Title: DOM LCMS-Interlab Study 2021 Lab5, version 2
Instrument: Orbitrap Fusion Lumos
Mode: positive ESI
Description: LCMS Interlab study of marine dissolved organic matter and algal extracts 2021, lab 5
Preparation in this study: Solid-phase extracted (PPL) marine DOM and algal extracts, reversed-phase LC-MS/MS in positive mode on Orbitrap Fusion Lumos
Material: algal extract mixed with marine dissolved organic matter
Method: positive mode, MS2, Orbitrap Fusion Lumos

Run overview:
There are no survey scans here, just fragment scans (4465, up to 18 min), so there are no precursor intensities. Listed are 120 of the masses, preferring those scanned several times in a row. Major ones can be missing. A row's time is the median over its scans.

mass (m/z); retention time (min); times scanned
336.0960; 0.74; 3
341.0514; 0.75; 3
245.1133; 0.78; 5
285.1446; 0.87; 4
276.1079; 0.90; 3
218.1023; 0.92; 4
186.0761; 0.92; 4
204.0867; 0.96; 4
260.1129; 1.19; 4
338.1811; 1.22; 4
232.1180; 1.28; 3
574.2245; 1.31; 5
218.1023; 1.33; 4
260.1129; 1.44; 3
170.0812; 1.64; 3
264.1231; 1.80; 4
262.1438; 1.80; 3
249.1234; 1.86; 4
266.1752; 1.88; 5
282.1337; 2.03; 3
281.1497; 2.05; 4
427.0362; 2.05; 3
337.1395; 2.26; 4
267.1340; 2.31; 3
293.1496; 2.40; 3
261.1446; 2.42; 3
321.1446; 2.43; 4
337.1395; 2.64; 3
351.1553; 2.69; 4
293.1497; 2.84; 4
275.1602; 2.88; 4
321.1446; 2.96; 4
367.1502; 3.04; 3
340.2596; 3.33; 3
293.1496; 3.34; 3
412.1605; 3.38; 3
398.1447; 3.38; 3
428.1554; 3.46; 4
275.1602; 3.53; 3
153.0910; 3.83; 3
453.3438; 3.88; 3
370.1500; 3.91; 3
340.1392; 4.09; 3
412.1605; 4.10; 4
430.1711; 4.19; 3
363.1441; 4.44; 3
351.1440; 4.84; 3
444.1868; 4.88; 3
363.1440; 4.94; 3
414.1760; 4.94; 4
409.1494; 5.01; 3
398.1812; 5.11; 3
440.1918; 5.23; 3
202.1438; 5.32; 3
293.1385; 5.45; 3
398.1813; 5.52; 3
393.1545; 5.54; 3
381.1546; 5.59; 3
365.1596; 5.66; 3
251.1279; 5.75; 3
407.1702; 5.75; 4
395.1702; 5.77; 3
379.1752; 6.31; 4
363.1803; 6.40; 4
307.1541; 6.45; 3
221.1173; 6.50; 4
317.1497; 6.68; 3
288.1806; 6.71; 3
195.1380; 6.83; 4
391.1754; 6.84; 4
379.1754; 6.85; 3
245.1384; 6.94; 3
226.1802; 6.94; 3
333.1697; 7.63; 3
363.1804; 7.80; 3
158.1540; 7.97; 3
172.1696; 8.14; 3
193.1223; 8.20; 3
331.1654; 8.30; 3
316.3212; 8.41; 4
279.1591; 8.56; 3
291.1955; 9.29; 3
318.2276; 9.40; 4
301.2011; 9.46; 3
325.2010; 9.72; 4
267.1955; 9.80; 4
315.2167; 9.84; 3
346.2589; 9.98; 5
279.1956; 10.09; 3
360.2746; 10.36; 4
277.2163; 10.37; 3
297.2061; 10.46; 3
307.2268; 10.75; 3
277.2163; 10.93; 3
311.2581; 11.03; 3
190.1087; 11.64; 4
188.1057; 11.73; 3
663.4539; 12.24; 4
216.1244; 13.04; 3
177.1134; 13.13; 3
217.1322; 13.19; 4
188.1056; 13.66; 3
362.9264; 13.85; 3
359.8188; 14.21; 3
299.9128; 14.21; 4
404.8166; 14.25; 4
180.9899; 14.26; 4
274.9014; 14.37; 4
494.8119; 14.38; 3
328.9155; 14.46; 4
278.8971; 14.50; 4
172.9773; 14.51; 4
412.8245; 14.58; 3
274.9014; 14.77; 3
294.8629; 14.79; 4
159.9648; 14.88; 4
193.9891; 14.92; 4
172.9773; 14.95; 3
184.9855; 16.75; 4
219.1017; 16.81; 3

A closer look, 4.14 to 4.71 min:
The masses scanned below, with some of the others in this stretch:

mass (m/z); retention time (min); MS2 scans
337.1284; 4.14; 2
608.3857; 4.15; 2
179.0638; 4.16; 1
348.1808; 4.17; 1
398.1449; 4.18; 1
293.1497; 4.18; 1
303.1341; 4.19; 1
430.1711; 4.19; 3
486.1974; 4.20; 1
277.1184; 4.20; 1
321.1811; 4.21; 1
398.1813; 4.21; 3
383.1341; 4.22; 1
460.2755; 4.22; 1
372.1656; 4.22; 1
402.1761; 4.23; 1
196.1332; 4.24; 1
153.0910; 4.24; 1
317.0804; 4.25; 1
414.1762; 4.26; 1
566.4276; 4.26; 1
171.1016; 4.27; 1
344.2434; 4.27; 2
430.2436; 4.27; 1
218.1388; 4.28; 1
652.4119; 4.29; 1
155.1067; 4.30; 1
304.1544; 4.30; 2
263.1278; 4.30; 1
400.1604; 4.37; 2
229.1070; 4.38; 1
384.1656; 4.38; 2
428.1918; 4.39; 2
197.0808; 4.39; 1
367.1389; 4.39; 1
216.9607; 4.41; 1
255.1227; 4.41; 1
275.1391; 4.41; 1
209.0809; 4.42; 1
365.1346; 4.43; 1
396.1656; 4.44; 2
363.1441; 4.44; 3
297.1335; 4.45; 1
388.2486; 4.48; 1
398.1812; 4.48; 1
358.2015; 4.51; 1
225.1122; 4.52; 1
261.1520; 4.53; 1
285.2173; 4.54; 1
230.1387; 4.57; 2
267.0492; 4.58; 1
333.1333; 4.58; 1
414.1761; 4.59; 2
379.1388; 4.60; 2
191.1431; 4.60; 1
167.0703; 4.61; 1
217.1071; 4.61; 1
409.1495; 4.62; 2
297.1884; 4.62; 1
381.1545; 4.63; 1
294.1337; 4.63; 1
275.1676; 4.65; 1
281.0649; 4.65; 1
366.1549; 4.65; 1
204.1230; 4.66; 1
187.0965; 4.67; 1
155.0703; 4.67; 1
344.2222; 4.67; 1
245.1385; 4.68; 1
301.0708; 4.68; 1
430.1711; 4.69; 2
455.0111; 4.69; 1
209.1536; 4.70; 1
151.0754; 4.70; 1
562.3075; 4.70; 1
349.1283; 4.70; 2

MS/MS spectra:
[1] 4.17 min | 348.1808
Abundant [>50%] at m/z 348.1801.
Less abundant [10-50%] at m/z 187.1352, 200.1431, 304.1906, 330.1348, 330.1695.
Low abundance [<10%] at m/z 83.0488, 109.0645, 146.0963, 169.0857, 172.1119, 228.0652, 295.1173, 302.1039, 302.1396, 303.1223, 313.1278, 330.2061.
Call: Likely formula C19H25NO5 ([M+H]+, ion C19H26NO5+).
Peak assignments: m/z 348.1801 C19H26NO5+ precursor; m/z 330.1695 C19H24NO4+; m/z 304.1906 C18H26NO3+; m/z 303.1223 C17H19O5+; m/z 200.1431 C14H18N+; m/z 187.1352 C13H17N+•; m/z 172.1119 C12H14N+; m/z 169.0857 C9H13O3+; m/z 146.0963 C10H12N+; m/z 109.0645 C7H9O+; m/z 83.0488 C5H7O+

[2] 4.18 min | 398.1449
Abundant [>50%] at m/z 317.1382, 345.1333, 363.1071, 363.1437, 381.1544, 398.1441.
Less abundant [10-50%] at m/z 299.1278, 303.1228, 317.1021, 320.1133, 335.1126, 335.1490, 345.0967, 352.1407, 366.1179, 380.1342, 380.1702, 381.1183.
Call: The ion is C18H24NO9+.

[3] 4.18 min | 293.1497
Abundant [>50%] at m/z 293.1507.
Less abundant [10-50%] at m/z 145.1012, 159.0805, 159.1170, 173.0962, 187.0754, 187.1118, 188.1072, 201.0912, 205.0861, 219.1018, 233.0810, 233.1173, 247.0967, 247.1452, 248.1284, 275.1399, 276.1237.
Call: The ion is C15H21N2O4+.
Peak assignments: m/z 293.1507 C15H21N2O4+ precursor; m/z 248.1284 C14H18NO3+; m/z 247.0967 C14H15O4+; m/z 233.1173 C14H17O3+; m/z 233.0810 C13H13O4+; m/z 219.1018 C13H15O3+; m/z 205.0861 C12H13O3+; m/z 201.0912 C13H13O2+; m/z 188.1072 C12H14NO+; m/z 187.1118 C13H15O+; m/z 187.0754 C12H11O2+; m/z 173.0962 C12H13O+; m/z 159.1170 C12H15+; m/z 159.0805 C11H11O+; m/z 145.1012 C11H13+
Possible structures for C15H20N2O4 [M+H]+ (probability): Epiderstatin, CC1CC(C)C(O)=NC1=CC(=O)CC1CC(=O)N=C(O)C1 (0.19); Bripiodionen, CC(C)C1OC(=C2C(=O)C(CC(N)=O)N=C2O)C=CC1C (0.13); something else (0.68)

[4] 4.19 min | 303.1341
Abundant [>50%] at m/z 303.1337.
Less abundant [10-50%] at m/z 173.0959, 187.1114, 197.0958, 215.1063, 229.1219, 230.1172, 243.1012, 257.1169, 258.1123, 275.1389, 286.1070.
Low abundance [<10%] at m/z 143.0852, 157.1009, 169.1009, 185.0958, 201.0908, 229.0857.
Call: Tentative composition C16H19N2O4+. This scan alone may not settle the call.
Peak assignments: m/z 303.1337 C16H19N2O4+ precursor; m/z 286.1070 C16H16NO4+; m/z 275.1389 C15H19N2O3+; m/z 258.1123 C15H16NO3+; m/z 243.1012 C15H15O3+; m/z 230.1172 C14H16NO2+; m/z 229.1219 C15H17O2+; m/z 229.0857 C14H13O3+; m/z 215.1063 C14H15O2+; m/z 201.0908 C13H13O2+; m/z 197.0958 C14H13O+; m/z 187.1114 C13H15O+; m/z 185.0958 C13H13O+; m/z 173.0959 C12H13O+; m/z 169.1009 C13H13+; m/z 157.1009 C12H13+; m/z 143.0852 C11H11+

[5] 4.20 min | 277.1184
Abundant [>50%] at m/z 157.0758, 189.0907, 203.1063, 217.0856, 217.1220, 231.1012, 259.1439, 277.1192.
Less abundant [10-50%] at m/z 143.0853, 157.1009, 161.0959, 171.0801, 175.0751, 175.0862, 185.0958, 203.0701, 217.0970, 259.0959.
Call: Likely formula C14H16N2O4 ([M+H]+, ion C14H17N2O4+).
Peak assignments: m/z 277.1192 C14H17N2O4+ precursor; m/z 217.0970 C12H13N2O2+; m/z 217.0856 C13H13O3+; m/z 203.1063 C13H15O2+; m/z 203.0701 C12H11O3+; m/z 189.0907 C12H13O2+; m/z 185.0958 C13H13O+; m/z 175.0862 C10H11N2O+; m/z 175.0751 C11H11O2+; m/z 171.0801 C12H11O+; m/z 161.0959 C11H13O+; m/z 157.1009 C12H13+; m/z 157.0758 C10H9N2+; m/z 143.0853 C11H11+

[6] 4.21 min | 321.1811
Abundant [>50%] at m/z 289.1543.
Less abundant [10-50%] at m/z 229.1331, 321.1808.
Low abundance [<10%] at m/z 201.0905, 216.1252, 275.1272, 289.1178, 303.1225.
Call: Tentative composition C17H25N2O4+. This scan alone may not settle the call.
Peak assignments: m/z 321.1808 C17H25N2O4+ precursor; m/z 289.1543 C16H21N2O3+; m/z 229.1331 C14H17N2O+

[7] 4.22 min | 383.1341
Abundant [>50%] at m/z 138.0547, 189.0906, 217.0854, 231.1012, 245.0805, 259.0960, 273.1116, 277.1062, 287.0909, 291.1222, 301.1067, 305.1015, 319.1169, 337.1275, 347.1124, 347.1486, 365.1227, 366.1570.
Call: Likely formula C18H22O9 ([M+H]+, ion C18H23O9+).
Peak assignments: m/z 365.1227 C18H21O8+; m/z 347.1124 C18H19O7+; m/z 337.1275 C17H21O7+; m/z 319.1169 C17H19O6+; m/z 305.1015 C16H17O6+; m/z 301.1067 C17H17O5+; m/z 291.1222 C16H19O5+; m/z 287.0909 C16H15O5+; m/z 277.1062 C15H17O5+; m/z 273.1116 C16H17O4+; m/z 259.0960 C15H15O4+; m/z 245.0805 C14H13O4+; m/z 231.1012 C14H15O3+; m/z 217.0854 C13H13O3+; m/z 189.0906 C12H13O2+

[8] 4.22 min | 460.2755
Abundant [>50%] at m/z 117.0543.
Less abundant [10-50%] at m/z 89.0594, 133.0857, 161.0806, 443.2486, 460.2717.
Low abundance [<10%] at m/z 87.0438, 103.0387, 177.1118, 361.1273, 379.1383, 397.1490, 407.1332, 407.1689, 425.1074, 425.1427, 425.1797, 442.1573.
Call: Likely formula C19H38O11 ([M+NH4]+, ion C19H42NO11+). Likely class: Carboxylic acids and derivatives.
Peak assignments: m/z 460.2717 C19H42NO11+ precursor; m/z 443.2486 C19H39O11+; m/z 177.1118 C8H17O4+; m/z 161.0806 C7H13O4+; m/z 133.0857 C6H13O3+; m/z 117.0543 C5H9O3+; m/z 89.0594 C4H9O2+
Possible structures for C19H38O11 [M+NH4]+ (probability): COC(=O)COCCOCCOCCOCCOCCOCCOCCOCCO (0.23); O=C(O)CCOCCOCCOCCOCCOCCOCCOCCOCCO (0.07); something else (0.70)

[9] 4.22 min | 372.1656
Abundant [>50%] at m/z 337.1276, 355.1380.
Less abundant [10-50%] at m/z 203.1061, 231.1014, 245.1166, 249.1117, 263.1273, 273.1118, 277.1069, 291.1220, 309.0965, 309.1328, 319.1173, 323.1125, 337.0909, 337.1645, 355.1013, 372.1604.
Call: Likely formula C17H22O8 ([M+NH4]+, ion C17H26NO8+).
Peak assignments: m/z 372.1604 C17H26NO8+ precursor; m/z 355.1380 C17H23O8+; m/z 337.1276 C17H21O7+; m/z 323.1125 C16H19O7+; m/z 319.1173 C17H19O6+; m/z 309.1328 C16H21O6+; m/z 309.0965 C15H17O7+; m/z 291.1220 C16H19O5+; m/z 277.1069 C15H17O5+; m/z 273.1118 C16H17O4+; m/z 263.1273 C15H19O4+; m/z 249.1117 C14H17O4+; m/z 245.1166 C15H17O3+; m/z 231.1014 C14H15O3+; m/z 203.1061 C13H15O2+

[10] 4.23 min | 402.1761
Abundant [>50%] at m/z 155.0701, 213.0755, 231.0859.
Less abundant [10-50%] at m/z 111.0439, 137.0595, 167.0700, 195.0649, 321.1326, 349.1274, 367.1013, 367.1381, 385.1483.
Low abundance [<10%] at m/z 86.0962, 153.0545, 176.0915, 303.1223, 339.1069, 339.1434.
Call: The ion is C18H28NO9+.
Peak assignments: m/z 385.1483 C18H25O9+; m/z 367.1381 C18H23O8+; m/z 349.1274 C18H21O7+; m/z 339.1434 C17H23O7+; m/z 339.1069 C16H19O8+; m/z 321.1326 C17H21O6+; m/z 303.1223 C17H19O5+; m/z 231.0859 C10H15O6+; m/z 213.0755 C10H13O5+; m/z 195.0649 C10H11O4+; m/z 176.0915 C7H14NO4+; m/z 167.0700 C9H11O3+; m/z 155.0701 C8H11O3+; m/z 153.0545 C8H9O3+; m/z 137.0595 C8H9O2+; m/z 111.0439 C6H7O2+

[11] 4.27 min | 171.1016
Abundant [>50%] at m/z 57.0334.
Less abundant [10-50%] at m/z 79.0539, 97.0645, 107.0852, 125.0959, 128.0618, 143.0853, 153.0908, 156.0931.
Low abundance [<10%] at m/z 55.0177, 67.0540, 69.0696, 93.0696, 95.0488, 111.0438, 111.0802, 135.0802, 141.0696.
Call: The ion is C9H15O3+.
Peak assignments: m/z 153.0908 C9H13O2+; m/z 135.0802 C9H11O+; m/z 125.0959 C8H13O+; m/z 111.0802 C7H11O+; m/z 111.0438 C6H7O2+; m/z 107.0852 C8H11+; m/z 97.0645 C6H9O+; m/z 95.0488 C6H7O+; m/z 93.0696 C7H9+; m/z 79.0539 C6H7+; m/z 69.0696 C5H9+; m/z 67.0540 C5H7+; m/z 57.0334 C3H5O+; m/z 55.0177 C3H3O+

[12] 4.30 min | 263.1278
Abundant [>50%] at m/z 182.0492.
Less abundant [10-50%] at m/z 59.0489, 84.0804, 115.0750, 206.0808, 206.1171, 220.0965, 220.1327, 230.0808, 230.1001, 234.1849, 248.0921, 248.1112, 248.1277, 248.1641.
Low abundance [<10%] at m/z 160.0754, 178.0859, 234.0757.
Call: Small ions: 115.0750 C6H11O2+, 84.0804 C5H10N+, 59.0489 C3H7O+.

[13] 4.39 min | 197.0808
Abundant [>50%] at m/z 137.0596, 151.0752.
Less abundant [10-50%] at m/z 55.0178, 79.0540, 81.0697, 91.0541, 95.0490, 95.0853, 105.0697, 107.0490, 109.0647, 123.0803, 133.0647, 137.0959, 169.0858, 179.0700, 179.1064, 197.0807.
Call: The ion is C10H13O4+.
Peak assignments: m/z 197.0807 C10H13O4+ precursor; m/z 179.0700 C10H11O3+; m/z 169.0858 C9H13O3+; m/z 151.0752 C9H11O2+; m/z 137.0596 C8H9O2+; m/z 133.0647 C9H9O+; m/z 123.0803 C8H11O+; m/z 109.0647 C7H9O+; m/z 107.0490 C7H7O+; m/z 105.0697 C8H9+; m/z 95.0853 C7H11+; m/z 95.0490 C6H7O+; m/z 91.0541 C7H7+; m/z 81.0697 C6H9+; m/z 79.0540 C6H7+; m/z 55.0178 C3H3O+

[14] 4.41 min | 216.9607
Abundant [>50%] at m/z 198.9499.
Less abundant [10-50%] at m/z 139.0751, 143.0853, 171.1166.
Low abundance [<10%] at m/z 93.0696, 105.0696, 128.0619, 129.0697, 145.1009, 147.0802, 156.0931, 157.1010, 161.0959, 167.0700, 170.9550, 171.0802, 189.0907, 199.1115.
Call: Likely formula C6H5BrN2O2 ([M+H]+, ion C6H6BrN2O2+).
Peak assignments: m/z 198.9499 C6H4BrN2O+; m/z 170.9550 C5H4BrN2+
Possible structures for C6H5BrN2O2 [M+H]+ (probability): 2-amino-5-bromopyridine-3-carboxylic acid, Nc1ncc(Br)cc1C(=O)O (0.34); something else (0.66)

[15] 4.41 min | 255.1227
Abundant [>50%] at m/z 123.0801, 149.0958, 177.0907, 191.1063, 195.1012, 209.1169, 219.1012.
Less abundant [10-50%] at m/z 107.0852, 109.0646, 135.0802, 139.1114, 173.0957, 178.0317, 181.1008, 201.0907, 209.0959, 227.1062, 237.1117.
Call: Likely formula C13H18O5 ([M+H]+, ion C13H19O5+).
Peak assignments: m/z 237.1117 C13H17O4+; m/z 219.1012 C13H15O3+; m/z 209.1169 C12H17O3+; m/z 201.0907 C13H13O2+; m/z 195.1012 C11H15O3+; m/z 191.1063 C12H15O2+; m/z 177.0907 C11H13O2+; m/z 173.0957 C12H13O+; m/z 149.0958 C10H13O+; m/z 139.1114 C9H15O+; m/z 135.0802 C9H11O+; m/z 123.0801 C8H11O+; m/z 109.0646 C7H9O+; m/z 107.0852 C8H11+

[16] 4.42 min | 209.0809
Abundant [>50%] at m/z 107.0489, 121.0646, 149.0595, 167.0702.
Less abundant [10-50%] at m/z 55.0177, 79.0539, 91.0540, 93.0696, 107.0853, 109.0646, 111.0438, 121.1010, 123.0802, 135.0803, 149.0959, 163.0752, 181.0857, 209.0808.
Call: The ion is C11H13O4+.
Peak assignments: m/z 209.0808 C11H13O4+ precursor; m/z 181.0857 C10H13O3+; m/z 167.0702 C9H11O3+; m/z 163.0752 C10H11O2+; m/z 149.0595 C9H9O2+; m/z 135.0803 C9H11O+; m/z 123.0802 C8H11O+; m/z 121.1010 C9H13+; m/z 121.0646 C8H9O+; m/z 111.0438 C6H7O2+; m/z 109.0646 C7H9O+; m/z 107.0853 C8H11+; m/z 107.0489 C7H7O+; m/z 93.0696 C7H9+; m/z 91.0540 C7H7+; m/z 79.0539 C6H7+; m/z 55.0177 C3H3O+

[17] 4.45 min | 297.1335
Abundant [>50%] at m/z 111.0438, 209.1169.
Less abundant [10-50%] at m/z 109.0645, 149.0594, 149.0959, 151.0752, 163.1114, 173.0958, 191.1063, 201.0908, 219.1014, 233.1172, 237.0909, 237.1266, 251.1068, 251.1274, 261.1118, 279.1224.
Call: Likely formula C15H20O6 ([M+H]+, ion C15H21O6+).
Peak assignments: m/z 279.1224 C15H19O5+; m/z 261.1118 C15H17O4+; m/z 251.1274 C14H19O4+; m/z 233.1172 C14H17O3+; m/z 219.1014 C13H15O3+; m/z 209.1169 C12H17O3+; m/z 201.0908 C13H13O2+; m/z 191.1063 C12H15O2+; m/z 173.0958 C12H13O+; m/z 163.1114 C11H15O+; m/z 151.0752 C9H11O2+; m/z 149.0959 C10H13O+; m/z 149.0594 C9H9O2+; m/z 111.0438 C6H7O2+; m/z 109.0645 C7H9O+
Possible structures for C15H20O6 [M+H]+ (probability): Cyclocalopin A, CC1=CCC2(C(O)C1=O)C1C(C)COC(=O)C1OC2(C)O (0.11); something else (0.89)

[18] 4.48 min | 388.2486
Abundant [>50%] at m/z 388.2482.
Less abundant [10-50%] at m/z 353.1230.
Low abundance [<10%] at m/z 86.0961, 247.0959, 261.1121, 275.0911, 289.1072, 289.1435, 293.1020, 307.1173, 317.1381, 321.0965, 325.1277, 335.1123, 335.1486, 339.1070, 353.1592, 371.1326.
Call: Small ions: 86.0961 C5H12N+.

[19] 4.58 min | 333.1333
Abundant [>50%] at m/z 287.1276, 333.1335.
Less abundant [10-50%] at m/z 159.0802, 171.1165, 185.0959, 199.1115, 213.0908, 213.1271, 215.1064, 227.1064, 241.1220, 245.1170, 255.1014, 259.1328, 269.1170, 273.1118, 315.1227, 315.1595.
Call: The ion is C18H21O6+.
Peak assignments: m/z 333.1335 C18H21O6+ precursor; m/z 315.1227 C18H19O5+; m/z 287.1276 C17H19O4+; m/z 273.1118 C16H17O4+; m/z 269.1170 C17H17O3+; m/z 259.1328 C16H19O3+; m/z 255.1014 C16H15O3+; m/z 245.1170 C15H17O3+; m/z 241.1220 C16H17O2+; m/z 227.1064 C15H15O2+; m/z 215.1064 C14H15O2+; m/z 213.1271 C15H17O+; m/z 213.0908 C14H13O2+; m/z 199.1115 C14H15O+; m/z 185.0959 C13H13O+; m/z 171.1165 C13H15+; m/z 159.0802 C11H11O+

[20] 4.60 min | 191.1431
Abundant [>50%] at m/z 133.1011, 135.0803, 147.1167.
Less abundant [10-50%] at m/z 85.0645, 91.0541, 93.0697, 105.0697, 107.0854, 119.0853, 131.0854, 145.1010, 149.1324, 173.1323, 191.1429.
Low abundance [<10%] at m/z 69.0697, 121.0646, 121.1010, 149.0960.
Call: The ion is C13H19O+.
Peak assignments: m/z 191.1429 C13H19O+ precursor; m/z 173.1323 C13H17+; m/z 149.1324 C11H17+; m/z 149.0960 C10H13O+; m/z 147.1167 C11H15+; m/z 145.1010 C11H13+; m/z 135.0803 C9H11O+; m/z 133.1011 C10H13+; m/z 131.0854 C10H11+; m/z 121.1010 C9H13+; m/z 121.0646 C8H9O+; m/z 119.0853 C9H11+; m/z 107.0854 C8H11+; m/z 105.0697 C8H9+; m/z 93.0697 C7H9+; m/z 91.0541 C7H7+; m/z 85.0645 C5H9O+; m/z 69.0697 C5H9+

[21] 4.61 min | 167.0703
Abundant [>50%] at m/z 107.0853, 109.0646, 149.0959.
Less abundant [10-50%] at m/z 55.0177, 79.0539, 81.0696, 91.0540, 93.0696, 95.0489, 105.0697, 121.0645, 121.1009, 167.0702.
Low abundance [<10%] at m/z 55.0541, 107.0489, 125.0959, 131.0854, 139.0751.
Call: The ion is C9H11O3+.
Peak assignments: m/z 167.0702 C9H11O3+ precursor; m/z 139.0751 C8H11O2+; m/z 121.0645 C8H9O+; m/z 109.0646 C7H9O+; m/z 107.0489 C7H7O+; m/z 105.0697 C8H9+; m/z 95.0489 C6H7O+; m/z 93.0696 C7H9+; m/z 91.0540 C7H7+; m/z 81.0696 C6H9+; m/z 79.0539 C6H7+; m/z 55.0541 C4H7+; m/z 55.0177 C3H3O+

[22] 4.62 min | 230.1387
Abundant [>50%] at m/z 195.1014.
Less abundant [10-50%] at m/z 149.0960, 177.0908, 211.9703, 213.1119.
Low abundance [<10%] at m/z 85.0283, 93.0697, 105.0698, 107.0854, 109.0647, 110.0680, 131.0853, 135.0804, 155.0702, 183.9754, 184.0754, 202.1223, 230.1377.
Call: Likely formula C11H16O4 ([M+NH4]+, ion C11H20NO4+).
Peak assignments: m/z 230.1377 C11H20NO4+ precursor; m/z 213.1119 C11H17O4+; m/z 195.1014 C11H15O3+; m/z 177.0908 C11H13O2+; m/z 149.0960 C10H13O+; m/z 135.0804 C9H11O+; m/z 131.0853 C10H11+; m/z 107.0854 C8H11+; m/z 93.0697 C7H9+; m/z 85.0283 C4H5O2+

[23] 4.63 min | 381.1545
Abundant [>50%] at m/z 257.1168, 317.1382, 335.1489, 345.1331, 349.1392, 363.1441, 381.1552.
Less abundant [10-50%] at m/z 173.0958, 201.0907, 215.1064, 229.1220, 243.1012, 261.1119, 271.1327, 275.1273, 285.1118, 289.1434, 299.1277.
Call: Likely formula C19H24O8 ([M+H]+, ion C19H25O8+).
Peak assignments: m/z 381.1552 C19H25O8+ precursor; m/z 363.1441 C19H23O7+; m/z 345.1331 C19H21O6+; m/z 335.1489 C18H23O6+; m/z 317.1382 C18H21O5+; m/z 299.1277 C18H19O4+; m/z 289.1434 C17H21O4+; m/z 285.1118 C17H17O4+; m/z 275.1273 C16H19O4+; m/z 271.1327 C17H19O3+; m/z 261.1119 C15H17O4+; m/z 257.1168 C16H17O3+; m/z 243.1012 C15H15O3+; m/z 229.1220 C15H17O2+; m/z 215.1064 C14H15O2+; m/z 201.0907 C13H13O2+; m/z 173.0958 C12H13O+

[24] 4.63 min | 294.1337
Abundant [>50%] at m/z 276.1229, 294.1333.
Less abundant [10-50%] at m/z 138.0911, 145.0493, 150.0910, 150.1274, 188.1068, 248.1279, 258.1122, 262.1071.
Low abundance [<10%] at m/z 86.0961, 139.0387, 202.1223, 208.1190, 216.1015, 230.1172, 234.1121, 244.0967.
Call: The ion is C15H20NO5+.
Peak assignments: m/z 294.1333 C15H20NO5+ precursor; m/z 276.1229 C15H18NO4+; m/z 262.1071 C14H16NO4+; m/z 258.1122 C15H16NO3+; m/z 248.1279 C14H18NO3+; m/z 244.0967 C14H14NO3+; m/z 234.1121 C13H16NO3+; m/z 230.1172 C14H16NO2+; m/z 216.1015 C13H14NO2+; m/z 202.1223 C13H16NO+; m/z 188.1068 C12H14NO+; m/z 150.1274 C10H16N+; m/z 150.0910 C9H12NO+; m/z 145.0493 C6H9O4+; m/z 139.0387 C7H7O3+; m/z 138.0911 C8H12NO+; m/z 86.0961 C5H12N+

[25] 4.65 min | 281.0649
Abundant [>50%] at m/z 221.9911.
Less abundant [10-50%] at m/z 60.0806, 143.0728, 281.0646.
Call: The ion is C13H18BrN2+.
Peak assignments: m/z 281.0646 C13H18BrN2+ precursor; m/z 221.9911 C10H9BrN+; m/z 143.0728 C10H9N+•; m/z 60.0806 C3H10N+
Possible structures for C13H18BrN2 [M]+ (probability): 2-(5-bromo-1H-indol-3-yl)ethyl-trimethylazanium, C[N+](C)(C)CCc1c[nH]c2ccc(Br)cc12 (0.07); C[N+](C)(C)CCc1c[nH]c2cc(Br)ccc12 (in silico) (0.06); something else (0.87)

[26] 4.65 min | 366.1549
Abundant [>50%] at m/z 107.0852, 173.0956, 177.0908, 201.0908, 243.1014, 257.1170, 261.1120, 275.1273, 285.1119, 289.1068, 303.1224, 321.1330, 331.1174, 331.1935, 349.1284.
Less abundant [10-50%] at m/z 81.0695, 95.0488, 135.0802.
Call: Likely formula C18H20O7 ([M+NH4]+, ion C18H24NO7+).
Peak assignments: m/z 349.1284 C18H21O7+; m/z 331.1174 C18H19O6+; m/z 321.1330 C17H21O6+; m/z 303.1224 C17H19O5+; m/z 289.1068 C16H17O5+; m/z 285.1119 C17H17O4+; m/z 275.1273 C16H19O4+; m/z 261.1120 C15H17O4+; m/z 257.1170 C16H17O3+; m/z 243.1014 C15H15O3+; m/z 201.0908 C13H13O2+; m/z 177.0908 C11H13O2+; m/z 173.0956 C12H13O+; m/z 135.0802 C9H11O+; m/z 107.0852 C8H11+; m/z 95.0488 C6H7O+; m/z 81.0695 C6H9+
Possible structures for C18H20O7 [M+NH4]+ (probability): 1-hydroxybybetaochlamic acid, CCCC1CC2=C(CC(CC)C(O)C3=C1C(=O)OC3=O)C(=O)OC2=O (0.07); Glauconic acid, CCC1C=C2C(=O)OC(=O)C2(C)CC2=C(C(=O)OC2=O)C(O)C1CC (0.05); something else (0.88)

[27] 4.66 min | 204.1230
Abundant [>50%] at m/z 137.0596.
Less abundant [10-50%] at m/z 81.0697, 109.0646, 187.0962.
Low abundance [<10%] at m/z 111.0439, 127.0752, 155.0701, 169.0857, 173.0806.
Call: The ion is C9H18NO4+.
Peak assignments: m/z 187.0962 C9H15O4+; m/z 173.0806 C8H13O4+; m/z 169.0857 C9H13O3+; m/z 155.0701 C8H11O3+; m/z 137.0596 C8H9O2+; m/z 127.0752 C7H11O2+; m/z 111.0439 C6H7O2+; m/z 109.0646 C7H9O+; m/z 81.0697 C6H9+

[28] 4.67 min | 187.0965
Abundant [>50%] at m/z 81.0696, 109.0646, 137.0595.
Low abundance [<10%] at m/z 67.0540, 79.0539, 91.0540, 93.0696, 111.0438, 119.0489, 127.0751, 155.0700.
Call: The ion is C9H15O4+.
Peak assignments: m/z 137.0595 C8H9O2+; m/z 127.0751 C7H11O2+; m/z 111.0438 C6H7O2+; m/z 109.0646 C7H9O+; m/z 91.0540 C7H7+; m/z 81.0696 C6H9+; m/z 79.0539 C6H7+; m/z 67.0540 C5H7+

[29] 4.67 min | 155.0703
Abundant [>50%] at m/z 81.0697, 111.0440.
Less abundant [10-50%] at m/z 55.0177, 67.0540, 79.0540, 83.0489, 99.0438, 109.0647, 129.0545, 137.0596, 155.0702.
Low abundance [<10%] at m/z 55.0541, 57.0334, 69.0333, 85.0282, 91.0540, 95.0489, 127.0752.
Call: The ion is C8H11O3+.
Peak assignments: m/z 155.0702 C8H11O3+ precursor; m/z 137.0596 C8H9O2+; m/z 129.0545 C6H9O3+; m/z 127.0752 C7H11O2+; m/z 111.0440 C6H7O2+; m/z 109.0647 C7H9O+; m/z 99.0438 C5H7O2+; m/z 95.0489 C6H7O+; m/z 91.0540 C7H7+; m/z 85.0282 C4H5O2+; m/z 83.0489 C5H7O+; m/z 81.0697 C6H9+; m/z 79.0540 C6H7+; m/z 69.0333 C4H5O+; m/z 67.0540 C5H7+; m/z 57.0334 C3H5O+; m/z 55.0541 C4H7+; m/z 55.0177 C3H3O+

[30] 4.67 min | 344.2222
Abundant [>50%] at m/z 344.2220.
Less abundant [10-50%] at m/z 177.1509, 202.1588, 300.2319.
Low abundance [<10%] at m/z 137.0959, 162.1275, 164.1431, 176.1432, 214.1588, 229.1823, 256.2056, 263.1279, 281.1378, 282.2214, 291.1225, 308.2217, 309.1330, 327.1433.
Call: The ion is C21H30NO3+.
Peak assignments: m/z 344.2220 C21H30NO3+ precursor; m/z 300.2319 C20H30NO+; m/z 282.2214 C20H28N+; m/z 256.2056 C18H26N+; m/z 214.1588 C15H20N+; m/z 202.1588 C14H20N+; m/z 177.1509 C12H19N+•; m/z 176.1432 C12H18N+; m/z 164.1431 C11H18N+; m/z 162.1275 C11H16N+

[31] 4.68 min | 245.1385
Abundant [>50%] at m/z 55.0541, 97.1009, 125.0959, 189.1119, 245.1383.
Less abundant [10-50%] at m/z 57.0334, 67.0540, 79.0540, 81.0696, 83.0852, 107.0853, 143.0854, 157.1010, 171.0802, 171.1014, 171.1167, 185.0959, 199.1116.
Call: The ion is C12H21O5+.
Peak assignments: m/z 245.1383 C12H21O5+ precursor; m/z 189.1119 C9H17O4+; m/z 171.1014 C9H15O3+; m/z 143.0854 C11H11+; m/z 125.0959 C8H13O+; m/z 107.0853 C8H11+; m/z 97.1009 C7H13+; m/z 83.0852 C6H11+; m/z 81.0696 C6H9+; m/z 79.0540 C6H7+; m/z 67.0540 C5H7+; m/z 57.0334 C3H5O+; m/z 55.0541 C4H7+

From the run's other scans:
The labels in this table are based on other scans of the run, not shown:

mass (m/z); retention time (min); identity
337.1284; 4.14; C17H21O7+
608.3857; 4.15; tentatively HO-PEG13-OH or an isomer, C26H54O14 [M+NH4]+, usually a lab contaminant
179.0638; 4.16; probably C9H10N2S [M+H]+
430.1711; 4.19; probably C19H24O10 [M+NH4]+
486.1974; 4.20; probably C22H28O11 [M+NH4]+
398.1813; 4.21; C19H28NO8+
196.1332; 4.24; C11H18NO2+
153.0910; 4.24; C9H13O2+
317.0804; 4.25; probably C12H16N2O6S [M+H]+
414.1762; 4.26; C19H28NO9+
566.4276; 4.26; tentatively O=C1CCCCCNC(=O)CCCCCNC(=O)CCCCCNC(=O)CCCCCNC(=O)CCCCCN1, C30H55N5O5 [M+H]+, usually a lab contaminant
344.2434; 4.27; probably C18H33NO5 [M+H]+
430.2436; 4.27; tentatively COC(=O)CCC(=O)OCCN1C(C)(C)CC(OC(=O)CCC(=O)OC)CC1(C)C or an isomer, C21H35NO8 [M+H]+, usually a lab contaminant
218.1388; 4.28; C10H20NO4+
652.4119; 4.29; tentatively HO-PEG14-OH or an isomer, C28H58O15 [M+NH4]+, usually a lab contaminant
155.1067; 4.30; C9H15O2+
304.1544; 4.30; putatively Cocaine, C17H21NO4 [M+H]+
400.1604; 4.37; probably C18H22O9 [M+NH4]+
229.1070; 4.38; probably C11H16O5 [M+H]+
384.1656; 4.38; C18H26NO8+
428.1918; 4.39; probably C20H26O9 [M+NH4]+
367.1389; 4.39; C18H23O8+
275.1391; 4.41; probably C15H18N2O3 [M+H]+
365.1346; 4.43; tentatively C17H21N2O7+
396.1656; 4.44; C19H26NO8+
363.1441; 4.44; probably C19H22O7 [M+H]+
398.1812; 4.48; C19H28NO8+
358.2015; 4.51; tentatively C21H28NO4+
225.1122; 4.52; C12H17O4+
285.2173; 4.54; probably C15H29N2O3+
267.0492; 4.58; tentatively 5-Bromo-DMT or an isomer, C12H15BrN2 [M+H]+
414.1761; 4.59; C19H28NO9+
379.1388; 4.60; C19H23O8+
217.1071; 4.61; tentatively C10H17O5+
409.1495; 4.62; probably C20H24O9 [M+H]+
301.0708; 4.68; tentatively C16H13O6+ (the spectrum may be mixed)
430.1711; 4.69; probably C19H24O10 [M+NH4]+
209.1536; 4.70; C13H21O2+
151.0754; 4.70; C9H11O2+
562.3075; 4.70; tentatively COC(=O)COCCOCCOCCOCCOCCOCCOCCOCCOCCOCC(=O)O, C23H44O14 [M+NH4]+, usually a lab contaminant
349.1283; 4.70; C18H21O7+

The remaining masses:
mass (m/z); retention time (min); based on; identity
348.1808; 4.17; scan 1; probably C19H25NO5 [M+H]+
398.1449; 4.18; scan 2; probably C18H24NO9+
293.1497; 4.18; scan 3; C15H21N2O4+
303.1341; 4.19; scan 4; tentatively C16H19N2O4+
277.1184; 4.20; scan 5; probably C14H16N2O4 [M+H]+
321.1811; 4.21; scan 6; tentatively C17H25N2O4+
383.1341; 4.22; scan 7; probably C18H22O9 [M+H]+
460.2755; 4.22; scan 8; probably C19H38O11 [M+NH4]+
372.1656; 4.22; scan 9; probably C17H22O8 [M+NH4]+
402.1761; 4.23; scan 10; C18H28NO9+
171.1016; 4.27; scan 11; C9H15O3+
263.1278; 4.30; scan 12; no label
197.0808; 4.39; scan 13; C10H13O4+
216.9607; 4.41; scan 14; probably C6H5BrN2O2 [M+H]+
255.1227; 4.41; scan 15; probably C13H18O5 [M+H]+
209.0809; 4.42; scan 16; C11H13O4+
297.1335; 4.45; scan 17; probably C15H20O6 [M+H]+
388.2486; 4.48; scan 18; no label
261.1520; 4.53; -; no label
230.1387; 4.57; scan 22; probably C11H16O4 [M+NH4]+
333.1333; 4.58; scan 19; C18H21O6+
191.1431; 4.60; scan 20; C13H19O+
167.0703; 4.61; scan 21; C9H11O3+
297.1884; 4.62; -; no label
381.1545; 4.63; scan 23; probably C19H24O8 [M+H]+
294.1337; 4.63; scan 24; C15H20NO5+
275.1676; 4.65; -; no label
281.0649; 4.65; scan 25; C13H18BrN2+
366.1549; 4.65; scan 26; probably C18H20O7 [M+NH4]+
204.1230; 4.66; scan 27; C9H18NO4+
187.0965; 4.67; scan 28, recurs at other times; C9H15O4+ (perhaps background, or a peak's tail)
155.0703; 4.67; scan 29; C8H11O3+
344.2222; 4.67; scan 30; C21H30NO3+
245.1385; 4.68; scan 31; C12H21O5+
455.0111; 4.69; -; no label